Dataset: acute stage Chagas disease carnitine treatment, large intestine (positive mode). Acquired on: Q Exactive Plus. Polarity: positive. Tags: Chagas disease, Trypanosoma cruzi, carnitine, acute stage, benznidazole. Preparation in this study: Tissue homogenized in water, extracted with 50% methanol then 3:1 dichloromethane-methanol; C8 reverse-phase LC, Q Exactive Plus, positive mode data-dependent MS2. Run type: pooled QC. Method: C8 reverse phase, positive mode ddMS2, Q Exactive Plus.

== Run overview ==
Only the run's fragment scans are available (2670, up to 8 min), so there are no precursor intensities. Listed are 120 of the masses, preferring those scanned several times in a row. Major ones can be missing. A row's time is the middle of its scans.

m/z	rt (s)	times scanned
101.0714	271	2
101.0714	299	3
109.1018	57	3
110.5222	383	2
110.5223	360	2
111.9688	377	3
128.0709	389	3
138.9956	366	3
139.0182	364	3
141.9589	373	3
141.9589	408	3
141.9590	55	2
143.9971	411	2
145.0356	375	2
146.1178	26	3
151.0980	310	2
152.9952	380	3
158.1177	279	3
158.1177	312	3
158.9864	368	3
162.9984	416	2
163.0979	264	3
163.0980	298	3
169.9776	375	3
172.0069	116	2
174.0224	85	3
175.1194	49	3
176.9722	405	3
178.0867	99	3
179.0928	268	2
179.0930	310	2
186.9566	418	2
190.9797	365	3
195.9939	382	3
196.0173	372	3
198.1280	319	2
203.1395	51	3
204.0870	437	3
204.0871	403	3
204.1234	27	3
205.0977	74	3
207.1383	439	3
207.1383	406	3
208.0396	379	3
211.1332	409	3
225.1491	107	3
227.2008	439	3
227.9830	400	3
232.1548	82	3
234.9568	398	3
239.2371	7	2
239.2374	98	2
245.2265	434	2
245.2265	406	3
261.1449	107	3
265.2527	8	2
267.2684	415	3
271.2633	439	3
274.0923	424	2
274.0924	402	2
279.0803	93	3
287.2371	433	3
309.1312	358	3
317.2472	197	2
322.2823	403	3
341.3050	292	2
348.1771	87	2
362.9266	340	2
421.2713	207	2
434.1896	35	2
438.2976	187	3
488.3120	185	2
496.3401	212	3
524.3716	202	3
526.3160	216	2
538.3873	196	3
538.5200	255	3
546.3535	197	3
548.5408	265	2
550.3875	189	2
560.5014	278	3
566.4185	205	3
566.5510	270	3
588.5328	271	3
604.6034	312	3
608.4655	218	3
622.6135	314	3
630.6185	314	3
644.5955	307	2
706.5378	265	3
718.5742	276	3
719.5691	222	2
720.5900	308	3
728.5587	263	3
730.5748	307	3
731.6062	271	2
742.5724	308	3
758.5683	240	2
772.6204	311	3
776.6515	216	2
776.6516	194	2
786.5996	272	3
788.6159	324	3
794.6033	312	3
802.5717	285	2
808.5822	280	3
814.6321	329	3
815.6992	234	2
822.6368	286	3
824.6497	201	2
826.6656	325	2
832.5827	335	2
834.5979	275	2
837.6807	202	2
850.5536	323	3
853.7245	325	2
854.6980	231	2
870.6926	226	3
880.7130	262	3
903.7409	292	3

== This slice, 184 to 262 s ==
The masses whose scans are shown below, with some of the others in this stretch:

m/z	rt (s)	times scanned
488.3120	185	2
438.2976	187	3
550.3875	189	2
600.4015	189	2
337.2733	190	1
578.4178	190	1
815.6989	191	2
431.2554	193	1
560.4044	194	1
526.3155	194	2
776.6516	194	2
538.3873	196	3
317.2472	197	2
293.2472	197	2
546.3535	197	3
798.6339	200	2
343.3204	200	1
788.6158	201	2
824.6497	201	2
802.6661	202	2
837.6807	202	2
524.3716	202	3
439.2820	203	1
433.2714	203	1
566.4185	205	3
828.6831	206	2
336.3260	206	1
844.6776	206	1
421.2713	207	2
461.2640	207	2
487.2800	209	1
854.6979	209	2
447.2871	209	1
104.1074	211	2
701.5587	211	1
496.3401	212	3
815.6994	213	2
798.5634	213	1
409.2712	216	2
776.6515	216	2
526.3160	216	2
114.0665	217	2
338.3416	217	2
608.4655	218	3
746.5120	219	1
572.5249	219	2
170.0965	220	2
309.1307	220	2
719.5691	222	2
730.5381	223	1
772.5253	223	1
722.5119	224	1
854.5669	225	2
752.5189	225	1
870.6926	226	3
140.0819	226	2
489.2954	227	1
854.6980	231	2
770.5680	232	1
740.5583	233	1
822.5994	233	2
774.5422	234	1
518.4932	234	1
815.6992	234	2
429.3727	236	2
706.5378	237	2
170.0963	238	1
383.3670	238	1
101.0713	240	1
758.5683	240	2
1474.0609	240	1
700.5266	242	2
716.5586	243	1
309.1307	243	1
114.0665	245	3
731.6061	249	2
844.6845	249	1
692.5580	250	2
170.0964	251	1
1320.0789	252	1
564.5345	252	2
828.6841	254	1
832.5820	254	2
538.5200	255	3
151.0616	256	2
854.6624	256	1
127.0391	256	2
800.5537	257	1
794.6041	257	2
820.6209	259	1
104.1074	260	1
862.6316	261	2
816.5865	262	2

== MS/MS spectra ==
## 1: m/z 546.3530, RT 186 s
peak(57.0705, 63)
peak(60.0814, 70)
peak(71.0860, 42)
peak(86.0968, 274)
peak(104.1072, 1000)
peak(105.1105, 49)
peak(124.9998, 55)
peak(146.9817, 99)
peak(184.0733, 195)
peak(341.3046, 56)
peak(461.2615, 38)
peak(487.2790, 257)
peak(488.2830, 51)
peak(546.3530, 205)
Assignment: Composition C26H54NNaO7P+; not identified further. (p = 1.00).
Peak formulas, by exact mass:
  546.3530 C26H54NNaO7P+ (precursor)
  487.2790 C23H45NaO7P+ loss of C3H9N
  341.3046 C21H41O3+
  146.9817 C2H5NaO4P+
  104.1072 C5H14NO+
  86.0968 C5H12N+
  71.0860 C5H11+
  60.0814 C3H10N+
  57.0705 C4H9+

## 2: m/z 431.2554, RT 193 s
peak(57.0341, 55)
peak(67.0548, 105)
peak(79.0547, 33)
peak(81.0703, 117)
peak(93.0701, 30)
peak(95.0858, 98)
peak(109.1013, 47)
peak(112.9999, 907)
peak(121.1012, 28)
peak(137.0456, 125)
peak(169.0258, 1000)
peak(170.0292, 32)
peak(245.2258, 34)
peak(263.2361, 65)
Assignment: Composition C22H40O6P+; not identified further. This ion alone may not settle the call. (p = 0.91).
Peak formulas, by exact mass:
  263.2361 C18H31O+ loss of C4H9O5P
  169.0258 C4H10O5P+
  112.9999 CH6O4P+
  109.1013 C8H13+
  95.0858 C7H11+
  81.0703 C6H9+
  67.0548 C5H7+
  57.0341 C3H5O+

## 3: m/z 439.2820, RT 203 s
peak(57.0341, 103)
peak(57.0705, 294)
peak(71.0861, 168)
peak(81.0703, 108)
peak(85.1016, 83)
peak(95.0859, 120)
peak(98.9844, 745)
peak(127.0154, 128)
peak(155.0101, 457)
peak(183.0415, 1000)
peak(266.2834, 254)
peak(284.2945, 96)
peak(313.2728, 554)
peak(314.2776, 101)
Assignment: C21H44O7P+; most likely C21H43O7P as [M+H]+. No structure assigned. (p = 0.95). Likely class: Glycerophospholipids.
Chance of each structure for C21H43O7P [M+H]+:
  CCCCCCCCCCCCCCCC(=O)OCC(O)COP(=O)(O)OCC, p=0.44
  CCCCCCCCCCCCCCCC(=O)OCC(O)COP(=O)(OC)OC, p=0.16
  other, p=0.40
Peak formulas, by exact mass:
  313.2728 C19H37O3+ loss of C2H7O4P
  183.0415 C5H12O5P+
  155.0101 C3H8O5P+
  127.0154 C2H8O4P+
  98.9844 H4O4P+
  95.0859 C7H11+
  85.1016 C6H13+
  81.0703 C6H9+
  71.0861 C5H11+
  57.0705 C4H9+
  57.0341 C3H5O+

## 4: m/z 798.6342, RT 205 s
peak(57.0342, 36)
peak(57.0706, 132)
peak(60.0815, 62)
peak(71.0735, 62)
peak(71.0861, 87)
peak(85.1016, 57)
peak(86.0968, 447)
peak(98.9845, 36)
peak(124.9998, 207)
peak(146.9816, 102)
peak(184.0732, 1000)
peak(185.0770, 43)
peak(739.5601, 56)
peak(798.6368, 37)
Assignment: Probably PC O-38:3, C46H88NO7P, as [M+H]+. This scan alone may not settle the call. (p = 0.88).
Peak formulas, by exact mass:
  798.6368 C46H89NO7P+ (precursor)
  184.0732 C5H15NO4P+
  124.9998 C2H6O4P+
  86.0968 C5H12N+
  85.1016 C6H13+
  71.0861 C5H11+
  60.0815 C3H10N+
  57.0706 C4H9+

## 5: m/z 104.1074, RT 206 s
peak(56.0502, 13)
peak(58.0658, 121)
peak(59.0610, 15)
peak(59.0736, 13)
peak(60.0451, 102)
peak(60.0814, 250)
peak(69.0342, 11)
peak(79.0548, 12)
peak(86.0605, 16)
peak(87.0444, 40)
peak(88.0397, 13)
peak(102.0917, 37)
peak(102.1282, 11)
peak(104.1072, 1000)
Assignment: Tentative composition C5H14NO+. May be an in-source fragment. (p = 0.83).
Peak formulas, by exact mass:
  104.1072 C5H14NO+ (precursor)
  60.0814 C3H10N+ loss of C2H4O
  60.0451 C2H6NO+ loss of C3H8
  58.0658 C3H8N+ loss of C2H6O
  56.0502 C3H6N+

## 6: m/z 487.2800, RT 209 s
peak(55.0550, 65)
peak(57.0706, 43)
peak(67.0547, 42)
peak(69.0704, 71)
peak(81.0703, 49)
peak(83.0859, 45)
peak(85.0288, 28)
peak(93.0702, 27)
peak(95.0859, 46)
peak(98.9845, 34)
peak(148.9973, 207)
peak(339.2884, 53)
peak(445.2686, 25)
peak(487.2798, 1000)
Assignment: [M+Na]+ of C23H45O7P; a weak lead is CCCCCCCCC=CCCCCCCCC(=O)OCC(O)COP(=O)(O)OCC or something close to it. (p = 0.51). Likely class: Glycerophospholipids.
Chance of each structure for C23H45O7P [M+Na]+:
  CCCCCCCCC=CCCCCCCCC(=O)OCC(O)COP(=O)(O)OCC, p=0.44
  CCCCCCCCC=CCCCCCCCC(=O)OCC(O)COP(=O)(OC)OC, p=0.12
  CCCCCCCCC=CCCCCCCCC(=O)OC(CO)COP(=O)(O)OCC (in silico), p=0.03
  other, p=0.41
Peak formulas, by exact mass:
  487.2798 C23H45NaO7P+ (precursor)
  445.2686 C21H43NaO6P+ loss of C2H2O
  148.9973 C2H7NaO4P+
  95.0859 C7H11+
  93.0702 C7H9+
  85.0288 C4H5O2+
  83.0859 C6H11+
  81.0703 C6H9+
  69.0704 C5H9+
  67.0547 C5H7+
  57.0706 C4H9+
  55.0550 C4H7+

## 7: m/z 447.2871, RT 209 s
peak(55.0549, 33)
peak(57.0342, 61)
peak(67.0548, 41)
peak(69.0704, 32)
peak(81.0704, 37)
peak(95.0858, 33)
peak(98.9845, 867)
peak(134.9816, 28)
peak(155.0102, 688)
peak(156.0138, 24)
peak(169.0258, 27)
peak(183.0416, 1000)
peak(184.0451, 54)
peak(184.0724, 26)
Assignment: Elutes with scan 6, and the two masses fit one molecule, C23H45O7P, as [M+Na]+ there and [M+H-H2O]+ here. The ion is then C23H44O6P+.
Peak formulas, by exact mass:
  183.0416 C5H12O5P+
  155.0102 C3H8O5P+
  98.9845 H4O4P+
  67.0548 C5H7+
  57.0342 C3H5O+

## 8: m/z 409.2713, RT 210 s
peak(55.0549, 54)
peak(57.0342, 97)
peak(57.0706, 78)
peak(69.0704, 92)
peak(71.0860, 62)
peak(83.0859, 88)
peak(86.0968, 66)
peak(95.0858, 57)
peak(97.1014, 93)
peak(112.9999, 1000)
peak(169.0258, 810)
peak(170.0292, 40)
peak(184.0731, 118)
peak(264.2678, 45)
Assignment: C20H42O6P+; most likely C20H41O6P as [M+H]+. No structure assigned. (p = 0.89).
Chance of each structure for C20H41O6P [M+H]+:
  CCCCCCCCCCCCCCCC1OCC(COP(=O)(O)OC)O1 (in silico), p=0.19
  other, p=0.81
Peak formulas, by exact mass:
  169.0258 C4H10O5P+
  112.9999 CH6O4P+
  97.1014 C7H13+
  95.0858 C7H11+
  83.0859 C6H11+
  71.0860 C5H11+
  69.0704 C5H9+
  57.0706 C4H9+
  57.0342 C3H5O+
  55.0549 C4H7+

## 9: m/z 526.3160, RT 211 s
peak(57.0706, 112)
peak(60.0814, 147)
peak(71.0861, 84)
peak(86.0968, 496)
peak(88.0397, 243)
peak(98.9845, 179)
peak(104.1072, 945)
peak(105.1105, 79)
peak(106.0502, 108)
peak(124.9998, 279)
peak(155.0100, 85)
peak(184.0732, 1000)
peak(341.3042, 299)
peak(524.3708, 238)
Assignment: A weak lead: LPS 18:0, C24H48NO9P, [M+H]+. (p = 0.68).
Peak formulas, by exact mass:
  341.3042 C21H41O3+ loss of C3H8NO6P
  184.0732 C5H15NO4P+
  155.0100 C3H8O5P+
  124.9998 C2H6O4P+
  106.0502 C3H8NO3+
  104.1072 C5H14NO+
  98.9845 H4O4P+
  88.0397 C3H6NO2+
  86.0968 C5H12N+
  71.0861 C5H11+
  60.0814 C3H10N+
  57.0706 C4H9+

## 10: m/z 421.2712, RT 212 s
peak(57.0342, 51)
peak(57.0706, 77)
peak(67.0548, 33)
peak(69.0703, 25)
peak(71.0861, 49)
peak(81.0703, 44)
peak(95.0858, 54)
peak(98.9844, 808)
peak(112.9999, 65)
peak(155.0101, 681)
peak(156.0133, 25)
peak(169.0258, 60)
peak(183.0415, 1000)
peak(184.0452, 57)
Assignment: Comes out with scan 3, and together they fit one molecule, C21H43O7P, as [M+H]+ there and [M+H-H2O]+ here. The ion is then C21H42O6P+.
Peak formulas, by exact mass:
  183.0415 C5H12O5P+
  169.0258 C4H10O5P+
  155.0101 C3H8O5P+
  112.9999 CH6O4P+
  98.9844 H4O4P+
  95.0858 C7H11+
  81.0703 C6H9+
  71.0861 C5H11+
  57.0706 C4H9+
  57.0342 C3H5O+

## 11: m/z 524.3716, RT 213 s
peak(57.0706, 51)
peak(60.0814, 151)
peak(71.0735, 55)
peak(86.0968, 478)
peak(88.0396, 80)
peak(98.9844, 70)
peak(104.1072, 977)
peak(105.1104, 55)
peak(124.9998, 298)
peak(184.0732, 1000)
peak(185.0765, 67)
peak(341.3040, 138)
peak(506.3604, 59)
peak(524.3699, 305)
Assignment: LPC 18:0, C26H54NO7P, [M+H]+; lysophosphatidylcholine by its class-specific fragments.
Peak formulas, by exact mass:
  524.3699 C26H55NO7P+ (precursor)
  506.3604 C26H53NO6P+ loss of H2O
  341.3040 C21H41O3+ loss of C5H14NO4P
  184.0732 C5H15NO4P+
  124.9998 C2H6O4P+
  104.1072 C5H14NO+
  98.9844 H4O4P+
  88.0396 C3H6NO2+
  86.0968 C5H12N+
  60.0814 C3H10N+
  57.0706 C4H9+

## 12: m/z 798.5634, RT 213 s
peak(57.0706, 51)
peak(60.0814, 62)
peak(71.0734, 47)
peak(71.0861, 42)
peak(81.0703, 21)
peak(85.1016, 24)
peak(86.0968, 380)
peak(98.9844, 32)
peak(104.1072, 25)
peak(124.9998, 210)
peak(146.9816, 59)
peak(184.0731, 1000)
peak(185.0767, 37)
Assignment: Tentative composition C42H82NNaO9P+. (p = 0.88). Likely class: Glycerophospholipids. This ion alone may not settle the call.
Peak formulas, by exact mass:
  146.9816 C2H5NaO4P+
  86.0968 C5H12N+
  71.0861 C5H11+
  60.0814 C3H10N+
  57.0706 C4H9+

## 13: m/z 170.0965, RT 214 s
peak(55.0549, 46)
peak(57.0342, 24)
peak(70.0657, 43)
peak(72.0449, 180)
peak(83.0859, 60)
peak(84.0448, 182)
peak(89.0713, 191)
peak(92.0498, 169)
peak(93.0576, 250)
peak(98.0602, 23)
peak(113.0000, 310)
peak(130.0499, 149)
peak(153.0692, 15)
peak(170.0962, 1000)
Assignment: Composition C12H12N+; not identified further.

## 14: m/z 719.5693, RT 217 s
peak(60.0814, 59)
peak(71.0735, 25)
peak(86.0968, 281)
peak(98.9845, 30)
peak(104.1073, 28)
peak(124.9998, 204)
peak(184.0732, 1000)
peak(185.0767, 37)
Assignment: C39H80N2O7P+; most likely C39H79N2O7P as [M+H]+. No structure assigned. (p = 0.87).
Peak formulas, by exact mass:
  184.0732 C5H15NO4P+
  124.9998 C2H6O4P+
  86.0968 C5H12N+
  60.0814 C3H10N+

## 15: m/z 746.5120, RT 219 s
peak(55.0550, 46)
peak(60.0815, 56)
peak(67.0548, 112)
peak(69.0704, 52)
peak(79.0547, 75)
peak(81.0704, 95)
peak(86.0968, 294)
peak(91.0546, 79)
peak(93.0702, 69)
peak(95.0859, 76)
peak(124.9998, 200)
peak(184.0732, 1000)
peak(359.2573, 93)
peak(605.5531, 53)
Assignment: Tentative composition C41H74NNaO7P+. This ion alone may not settle the call. (p = 0.70).
Peak formulas, by exact mass:
  605.5531 C39H73O4+ loss of C2HNNaO3P
  95.0859 C7H11+
  93.0702 C7H9+
  91.0546 C7H7+
  86.0968 C5H12N+
  81.0704 C6H9+
  79.0547 C6H7+
  69.0704 C5H9+
  67.0548 C5H7+
  60.0815 C3H10N+
  55.0550 C4H7+

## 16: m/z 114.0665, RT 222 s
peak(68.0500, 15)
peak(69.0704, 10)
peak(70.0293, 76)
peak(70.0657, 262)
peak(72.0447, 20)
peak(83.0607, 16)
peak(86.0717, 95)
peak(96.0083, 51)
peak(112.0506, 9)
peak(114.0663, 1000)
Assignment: C4H8N3O+; most likely C4H7N3O as [M+H]+. No structure assigned.

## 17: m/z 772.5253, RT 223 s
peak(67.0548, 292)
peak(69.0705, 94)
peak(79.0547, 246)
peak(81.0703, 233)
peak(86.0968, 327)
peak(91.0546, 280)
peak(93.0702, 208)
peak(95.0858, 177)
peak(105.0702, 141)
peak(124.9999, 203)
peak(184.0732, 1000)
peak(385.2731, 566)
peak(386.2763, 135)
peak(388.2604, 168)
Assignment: Tentative composition C45H75NO7P+. This ion alone may not settle the call. (p = 0.64).
Peak formulas, by exact mass:
  388.2604 C20H39NO4P+
  184.0732 C5H15NO4P+
  124.9999 C2H6O4P+
  105.0702 C8H9+
  95.0858 C7H11+
  93.0702 C7H9+
  91.0546 C7H7+
  86.0968 C5H12N+
  81.0703 C6H9+
  79.0547 C6H7+
  69.0705 C5H9+
  67.0548 C5H7+

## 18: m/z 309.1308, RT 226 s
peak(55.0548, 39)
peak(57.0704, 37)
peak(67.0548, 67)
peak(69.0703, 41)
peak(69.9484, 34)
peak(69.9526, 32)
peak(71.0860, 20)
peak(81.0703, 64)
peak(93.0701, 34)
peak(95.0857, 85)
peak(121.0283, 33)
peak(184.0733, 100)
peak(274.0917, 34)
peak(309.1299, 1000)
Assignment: Fragments with one fitting formula: 95.0857 C7H11+, 93.0701 C7H9+, 81.0703 C6H9+, 71.0860 C5H11+, 69.0703 C5H9+, 67.0548 C5H7+, 57.0704 C4H9+, 55.0548 C4H7+. Formula: undetermined. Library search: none.

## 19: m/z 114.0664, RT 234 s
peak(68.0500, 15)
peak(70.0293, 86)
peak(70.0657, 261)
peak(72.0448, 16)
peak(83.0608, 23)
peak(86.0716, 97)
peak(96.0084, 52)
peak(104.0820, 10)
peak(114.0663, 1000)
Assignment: C4H8N3O+; most likely C4H7N3O as [M+H]+. No structure assigned.

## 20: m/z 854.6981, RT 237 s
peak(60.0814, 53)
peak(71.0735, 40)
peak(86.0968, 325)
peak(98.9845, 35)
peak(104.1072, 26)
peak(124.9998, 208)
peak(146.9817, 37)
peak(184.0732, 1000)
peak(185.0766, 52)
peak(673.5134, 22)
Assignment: C50H97NO7P+; most likely C50H96NO7P as [M+H]+. No structure assigned. (p = 0.86). Likely class: Glycerophospholipids.
Peak formulas, by exact mass:
  184.0732 C5H15NO4P+
  124.9998 C2H6O4P+
  86.0968 C5H12N+
  60.0814 C3H10N+

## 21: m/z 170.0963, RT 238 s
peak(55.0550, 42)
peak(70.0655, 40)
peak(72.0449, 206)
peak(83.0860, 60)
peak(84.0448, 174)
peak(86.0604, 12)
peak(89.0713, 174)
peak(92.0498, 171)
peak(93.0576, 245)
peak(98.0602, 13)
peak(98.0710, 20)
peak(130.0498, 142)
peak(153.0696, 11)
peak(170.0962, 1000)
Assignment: Composition C12H12N+; not identified further.

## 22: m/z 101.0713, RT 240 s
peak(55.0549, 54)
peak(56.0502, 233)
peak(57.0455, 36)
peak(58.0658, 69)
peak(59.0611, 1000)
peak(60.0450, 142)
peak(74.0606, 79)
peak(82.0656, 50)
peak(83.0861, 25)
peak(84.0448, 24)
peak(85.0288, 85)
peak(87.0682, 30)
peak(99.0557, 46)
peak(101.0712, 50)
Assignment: C4H9N2O+; most likely C4H8N2O as [M+H]+. No structure assigned. (p = 0.81).
Peak formulas, by exact mass:
  101.0712 C4H9N2O+ (precursor)
  74.0606 C3H8NO+ loss of HCN
  60.0450 C2H6NO+ loss of C2H3N
  59.0611 C2H7N2+ loss of C2H2O
  58.0658 C3H8N+ loss of HNCO
  56.0502 C3H6N+ loss of CH3NO

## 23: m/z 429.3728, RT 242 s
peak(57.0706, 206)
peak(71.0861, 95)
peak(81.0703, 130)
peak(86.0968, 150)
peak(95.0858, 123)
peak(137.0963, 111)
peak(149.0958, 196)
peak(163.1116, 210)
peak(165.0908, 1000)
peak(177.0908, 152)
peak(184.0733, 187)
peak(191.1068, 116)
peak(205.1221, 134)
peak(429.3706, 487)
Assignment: Fragments with one fitting formula: 95.0858 C7H11+, 86.0968 C5H12N+, 81.0703 C6H9+, 71.0861 C5H11+, 57.0706 C4H9+. Formula: undetermined. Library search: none.

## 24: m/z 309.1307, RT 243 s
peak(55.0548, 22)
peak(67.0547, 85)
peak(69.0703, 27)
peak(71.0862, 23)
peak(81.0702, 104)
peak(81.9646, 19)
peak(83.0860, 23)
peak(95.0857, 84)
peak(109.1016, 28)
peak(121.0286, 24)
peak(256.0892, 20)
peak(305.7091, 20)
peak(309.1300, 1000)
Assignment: Tentative composition C11H21N2O8+. The call may need more than this one scan. (p = 0.75).
Chance of each structure for C11H20N2O8 [M+H]+:
  NC(=O)CCC(NCC(=O)C(O)C(O)C(O)CO)C(=O)O, p=0.34
  other, p=0.66
Peak formulas, by exact mass:
  309.1300 C11H21N2O8+ (precursor)
  121.0286 C7H5O2+
  109.1016 C8H13+
  95.0857 C7H11+
  83.0860 C6H11+
  81.0702 C6H9+
  71.0862 C5H11+
  69.0703 C5H9+
  67.0547 C5H7+
  55.0548 C4H7+

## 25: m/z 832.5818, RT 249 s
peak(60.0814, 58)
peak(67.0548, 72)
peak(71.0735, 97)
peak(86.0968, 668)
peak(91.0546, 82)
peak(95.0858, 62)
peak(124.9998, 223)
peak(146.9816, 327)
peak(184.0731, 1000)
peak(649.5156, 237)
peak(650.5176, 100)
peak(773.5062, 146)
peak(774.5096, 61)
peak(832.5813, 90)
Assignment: Tentative composition C46H84NNaO8P+. (p = 0.57). Likely class: Glycerophospholipids.
Peak formulas, by exact mass:
  832.5813 C46H84NNaO8P+ (precursor)
  146.9816 C2H5NaO4P+
  95.0858 C7H11+
  91.0546 C7H7+
  86.0968 C5H12N+
  67.0548 C5H7+
  60.0814 C3H10N+

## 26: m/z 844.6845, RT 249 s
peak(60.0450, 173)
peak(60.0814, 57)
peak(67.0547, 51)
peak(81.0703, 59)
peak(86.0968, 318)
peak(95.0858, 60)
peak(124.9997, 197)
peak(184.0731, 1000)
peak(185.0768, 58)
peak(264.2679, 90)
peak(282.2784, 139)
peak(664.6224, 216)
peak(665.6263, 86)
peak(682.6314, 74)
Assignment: Mass differences fit C6H12O6 to 664.6224. Fragments with one fitting formula: 95.0858 C7H11+, 86.0968 C5H12N+, 81.0703 C6H9+, 67.0547 C5H7+, 60.0814 C3H10N+, 60.0450 C2H6NO+. Formula: undetermined. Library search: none.

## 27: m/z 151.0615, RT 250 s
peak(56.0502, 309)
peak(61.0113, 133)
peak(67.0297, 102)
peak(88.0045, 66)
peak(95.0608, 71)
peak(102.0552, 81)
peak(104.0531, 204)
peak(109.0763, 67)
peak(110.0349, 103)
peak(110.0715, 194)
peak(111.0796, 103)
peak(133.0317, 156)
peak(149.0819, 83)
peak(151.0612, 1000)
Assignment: Tentative composition C6H7N4O+.

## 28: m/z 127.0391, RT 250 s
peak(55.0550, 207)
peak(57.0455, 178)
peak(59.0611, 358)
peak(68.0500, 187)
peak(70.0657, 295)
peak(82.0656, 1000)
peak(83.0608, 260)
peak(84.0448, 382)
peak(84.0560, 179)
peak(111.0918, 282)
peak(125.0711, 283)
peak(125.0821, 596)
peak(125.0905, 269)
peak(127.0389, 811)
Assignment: Fragments with one fitting formula: 57.0455 C2H5N2+, 55.0550 C4H7+. Formula: undetermined. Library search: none.

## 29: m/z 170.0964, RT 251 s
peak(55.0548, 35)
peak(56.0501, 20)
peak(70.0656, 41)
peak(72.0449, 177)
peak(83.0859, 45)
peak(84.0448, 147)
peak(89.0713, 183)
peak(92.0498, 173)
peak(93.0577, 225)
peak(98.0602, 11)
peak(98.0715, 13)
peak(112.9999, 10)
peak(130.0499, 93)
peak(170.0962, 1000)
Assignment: Composition C12H12N+; not identified further.

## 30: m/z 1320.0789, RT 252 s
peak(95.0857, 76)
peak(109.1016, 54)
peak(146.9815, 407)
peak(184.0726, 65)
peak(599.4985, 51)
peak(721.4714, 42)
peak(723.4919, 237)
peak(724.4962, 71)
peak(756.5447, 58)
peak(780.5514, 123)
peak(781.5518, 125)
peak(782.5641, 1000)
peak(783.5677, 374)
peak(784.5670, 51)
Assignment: Fragments with one fitting formula: 109.1016 C8H13+, 95.0857 C7H11+. Formula: undetermined. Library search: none.

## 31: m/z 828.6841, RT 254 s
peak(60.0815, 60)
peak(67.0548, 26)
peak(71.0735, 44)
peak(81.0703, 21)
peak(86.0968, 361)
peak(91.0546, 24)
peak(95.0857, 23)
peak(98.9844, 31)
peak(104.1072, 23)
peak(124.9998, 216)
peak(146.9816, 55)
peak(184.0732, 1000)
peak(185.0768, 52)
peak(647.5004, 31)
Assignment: C48H95NO7P+; most likely C48H94NO7P as [M+H]+. No structure assigned. (p = 0.78).
Peak formulas, by exact mass:
  184.0732 C5H15NO4P+
  124.9998 C2H6O4P+
  86.0968 C5H12N+
  60.0815 C3H10N+

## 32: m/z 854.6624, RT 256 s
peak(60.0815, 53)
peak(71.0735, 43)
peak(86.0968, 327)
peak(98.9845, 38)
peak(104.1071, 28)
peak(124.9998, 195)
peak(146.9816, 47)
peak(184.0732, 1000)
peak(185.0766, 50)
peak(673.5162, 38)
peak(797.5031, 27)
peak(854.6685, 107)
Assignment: Tentative composition C49H93NO8P+.
Peak formulas, by exact mass:
  854.6685 C49H93NO8P+ (precursor)
  184.0732 C5H15NO4P+
  124.9998 C2H6O4P+
  86.0968 C5H12N+
  60.0815 C3H10N+

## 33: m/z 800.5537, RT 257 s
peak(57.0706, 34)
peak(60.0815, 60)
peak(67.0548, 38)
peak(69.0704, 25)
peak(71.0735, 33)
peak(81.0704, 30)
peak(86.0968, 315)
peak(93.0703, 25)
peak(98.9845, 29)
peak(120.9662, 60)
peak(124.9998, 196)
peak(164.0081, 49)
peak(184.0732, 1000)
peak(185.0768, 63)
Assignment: Tentative composition C45H80NNaO7P+. (p = 0.87). Likely class: Glycerophospholipids. This ion alone may not settle the call.
Peak formulas, by exact mass:
  164.0081 C2H8NNaO4P+
  86.0968 C5H12N+
  60.0815 C3H10N+

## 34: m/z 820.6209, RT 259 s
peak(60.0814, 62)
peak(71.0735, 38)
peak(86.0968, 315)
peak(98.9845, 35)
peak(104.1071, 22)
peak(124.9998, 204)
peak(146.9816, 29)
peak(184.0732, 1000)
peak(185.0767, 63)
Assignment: C48H87NO7P+; most likely C48H86NO7P as [M+H]+. No structure assigned. (p = 0.93). Likely class: Glycerophospholipids.
Peak formulas, by exact mass:
  184.0732 C5H15NO4P+
  124.9998 C2H6O4P+
  86.0968 C5H12N+
  60.0814 C3H10N+

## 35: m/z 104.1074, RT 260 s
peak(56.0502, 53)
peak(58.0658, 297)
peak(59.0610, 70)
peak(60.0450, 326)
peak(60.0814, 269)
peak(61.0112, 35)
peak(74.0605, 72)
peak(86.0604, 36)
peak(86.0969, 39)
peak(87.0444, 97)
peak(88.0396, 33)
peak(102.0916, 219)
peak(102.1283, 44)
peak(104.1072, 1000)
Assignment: Tentative composition C5H14NO+. May be an in-source fragment. (p = 0.83).
Peak formulas, by exact mass:
  104.1072 C5H14NO+ (precursor)
  86.0969 C5H12N+ loss of H2O
  74.0605 C3H8NO+ loss of C2H6
  60.0814 C3H10N+ loss of C2H4O
  60.0450 C2H6NO+ loss of C3H8
  58.0658 C3H8N+ loss of C2H6O
  56.0502 C3H6N+

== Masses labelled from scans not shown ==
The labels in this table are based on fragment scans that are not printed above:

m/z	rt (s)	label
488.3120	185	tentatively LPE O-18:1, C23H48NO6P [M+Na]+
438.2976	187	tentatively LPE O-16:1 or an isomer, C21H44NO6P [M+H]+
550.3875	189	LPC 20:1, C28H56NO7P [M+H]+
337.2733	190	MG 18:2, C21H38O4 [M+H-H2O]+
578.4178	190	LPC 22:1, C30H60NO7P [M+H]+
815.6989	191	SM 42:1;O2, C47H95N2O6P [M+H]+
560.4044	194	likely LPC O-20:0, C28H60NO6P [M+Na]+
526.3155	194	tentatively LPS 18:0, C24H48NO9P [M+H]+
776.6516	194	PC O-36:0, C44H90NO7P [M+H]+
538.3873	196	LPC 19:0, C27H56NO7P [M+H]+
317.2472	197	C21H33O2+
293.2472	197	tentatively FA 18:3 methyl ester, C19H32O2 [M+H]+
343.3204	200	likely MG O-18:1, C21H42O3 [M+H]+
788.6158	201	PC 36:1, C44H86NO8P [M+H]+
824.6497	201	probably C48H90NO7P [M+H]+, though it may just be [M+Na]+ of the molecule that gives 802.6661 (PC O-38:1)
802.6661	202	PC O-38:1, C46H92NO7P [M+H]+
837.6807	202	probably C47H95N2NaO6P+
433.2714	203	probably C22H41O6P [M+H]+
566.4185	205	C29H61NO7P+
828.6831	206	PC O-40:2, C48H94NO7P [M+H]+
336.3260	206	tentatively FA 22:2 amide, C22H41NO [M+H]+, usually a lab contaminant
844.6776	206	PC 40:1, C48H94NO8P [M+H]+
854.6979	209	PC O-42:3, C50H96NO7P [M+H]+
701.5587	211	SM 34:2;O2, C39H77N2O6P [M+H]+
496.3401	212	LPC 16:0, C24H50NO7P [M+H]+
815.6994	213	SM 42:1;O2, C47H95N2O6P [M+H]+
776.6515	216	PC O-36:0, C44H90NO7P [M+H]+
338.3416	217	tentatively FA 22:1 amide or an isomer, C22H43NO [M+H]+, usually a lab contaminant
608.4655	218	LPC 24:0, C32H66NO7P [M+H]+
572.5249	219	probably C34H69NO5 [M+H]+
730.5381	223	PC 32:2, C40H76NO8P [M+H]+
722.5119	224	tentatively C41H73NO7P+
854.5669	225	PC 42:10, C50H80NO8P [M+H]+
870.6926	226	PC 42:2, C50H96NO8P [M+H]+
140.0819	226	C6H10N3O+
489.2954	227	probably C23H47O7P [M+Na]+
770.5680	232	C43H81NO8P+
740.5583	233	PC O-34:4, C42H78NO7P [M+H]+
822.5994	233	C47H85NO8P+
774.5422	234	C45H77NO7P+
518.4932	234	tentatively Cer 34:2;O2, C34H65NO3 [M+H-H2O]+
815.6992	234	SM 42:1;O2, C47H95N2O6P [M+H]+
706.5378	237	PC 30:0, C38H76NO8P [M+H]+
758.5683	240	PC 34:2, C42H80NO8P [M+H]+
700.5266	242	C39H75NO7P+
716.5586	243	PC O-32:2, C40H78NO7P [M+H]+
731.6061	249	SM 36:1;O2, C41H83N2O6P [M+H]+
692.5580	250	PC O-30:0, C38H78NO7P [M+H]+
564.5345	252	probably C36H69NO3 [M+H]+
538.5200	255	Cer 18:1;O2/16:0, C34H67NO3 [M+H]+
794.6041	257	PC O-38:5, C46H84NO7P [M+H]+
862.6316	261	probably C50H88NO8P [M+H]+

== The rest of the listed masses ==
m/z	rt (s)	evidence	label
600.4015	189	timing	probably [M+Na]+ of the molecule that gives 578.4178 (LPC 22:1)
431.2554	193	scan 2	probably C22H40O6P+
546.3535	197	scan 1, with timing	probably [M+Na]+ of the molecule that gives 524.3716 (LPC 18:0)
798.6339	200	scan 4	likely PC O-38:3, C46H88NO7P [M+H]+
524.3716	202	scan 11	LPC 18:0, C26H54NO7P [M+H]+
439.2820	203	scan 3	probably C21H43O7P [M+H]+
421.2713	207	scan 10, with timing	probably [M+H-H2O]+ of the molecule that gives 439.2820 (C21H43O7P)
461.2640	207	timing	probably [M+Na]+ of the molecule that gives 439.2820 (C21H43O7P)
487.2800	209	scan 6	tentatively CCCCCCCCC=CCCCCCCCC(=O)OCC(O)COP(=O)(O)OCC or an isomer, C23H45O7P [M+Na]+
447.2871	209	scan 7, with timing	probably [M+H-H2O]+ of the molecule that gives 487.2800 (tentatively CCCCCCCCC=CCCCCCCCC(=O)OCC(O)COP(=O)(O)OCC or an isomer)
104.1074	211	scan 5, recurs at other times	tentatively C5H14NO+ (perhaps background, or a peak's tail)
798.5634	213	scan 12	tentatively C42H82NNaO9P+
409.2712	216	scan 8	probably C20H41O6P [M+H]+
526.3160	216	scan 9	tentatively LPS 18:0, C24H48NO9P [M+H]+
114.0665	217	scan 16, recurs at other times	probably C4H7N3O [M+H]+ (perhaps background, or a peak's tail)
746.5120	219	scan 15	tentatively C41H74NNaO7P+
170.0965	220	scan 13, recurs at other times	probably C12H12N+ (perhaps background, or a peak's tail)
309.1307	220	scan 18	no label
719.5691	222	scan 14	probably C39H79N2O7P [M+H]+
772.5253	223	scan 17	tentatively C45H75NO7P+
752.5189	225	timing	probably [M+Na]+ of the molecule that gives 730.5381 (PC 32:2)
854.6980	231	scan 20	probably C50H96NO7P [M+H]+
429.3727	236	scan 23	no label
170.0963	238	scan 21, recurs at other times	probably C12H12N+ (perhaps background, or a peak's tail)
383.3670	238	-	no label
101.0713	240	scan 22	probably C4H8N2O [M+H]+
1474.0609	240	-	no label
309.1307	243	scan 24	tentatively C11H21N2O8+
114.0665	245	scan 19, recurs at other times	probably C4H7N3O [M+H]+ (perhaps background, or a peak's tail)
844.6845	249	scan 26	no label
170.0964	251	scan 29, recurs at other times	probably C12H12N+ (perhaps background, or a peak's tail)
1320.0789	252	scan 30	no label
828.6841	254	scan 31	probably C48H94NO7P [M+H]+
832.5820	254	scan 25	tentatively C46H84NNaO8P+
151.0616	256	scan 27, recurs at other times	tentatively C6H7N4O+ (perhaps background, or a peak's tail)
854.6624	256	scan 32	tentatively C49H93NO8P+
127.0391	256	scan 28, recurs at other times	no label (perhaps background, or a peak's tail)
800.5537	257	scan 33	tentatively C45H80NNaO7P+
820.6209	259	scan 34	probably C48H86NO7P [M+H]+
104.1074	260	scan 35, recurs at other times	tentatively C5H14NO+ (perhaps background, or a peak's tail)
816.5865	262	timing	probably [M+Na]+ of the molecule that gives 794.6041 (PC O-38:5)

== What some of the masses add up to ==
- At 190 s, 2 masses probably come from one molecule, LPC 22:1 (C30H60NO7P): 578.4178 [M+H]+ and 600.4015 [M+Na]+.
- At 202 s, 2 masses probably come from one molecule, LPC 18:0 (C26H54NO7P): 524.3716 [M+H]+ and 546.3535 [M+Na]+.
- At 203 s, 3 masses probably come from one molecule, C21H43O7P: 439.2820 [M+H]+, 461.2640 [M+Na]+ and 421.2713 [M+H-H2O]+.
- At 209 s, 2 masses probably come from one molecule, tentatively CCCCCCCCC=CCCCCCCCC(=O)OCC(O)COP(=O)(O)OCC or an isomer (C23H45O7P): 487.2800 [M+Na]+ and 447.2871 [M+H-H2O]+.
- At 223 s, 2 masses probably come from one molecule, PC 32:2 (C40H76NO8P): 730.5381 [M+H]+ and 752.5189 [M+Na]+.
- At 257 s, 2 masses probably come from one molecule, PC O-38:5 (C46H84NO7P): 794.6041 [M+H]+ and 816.5865 [M+Na]+.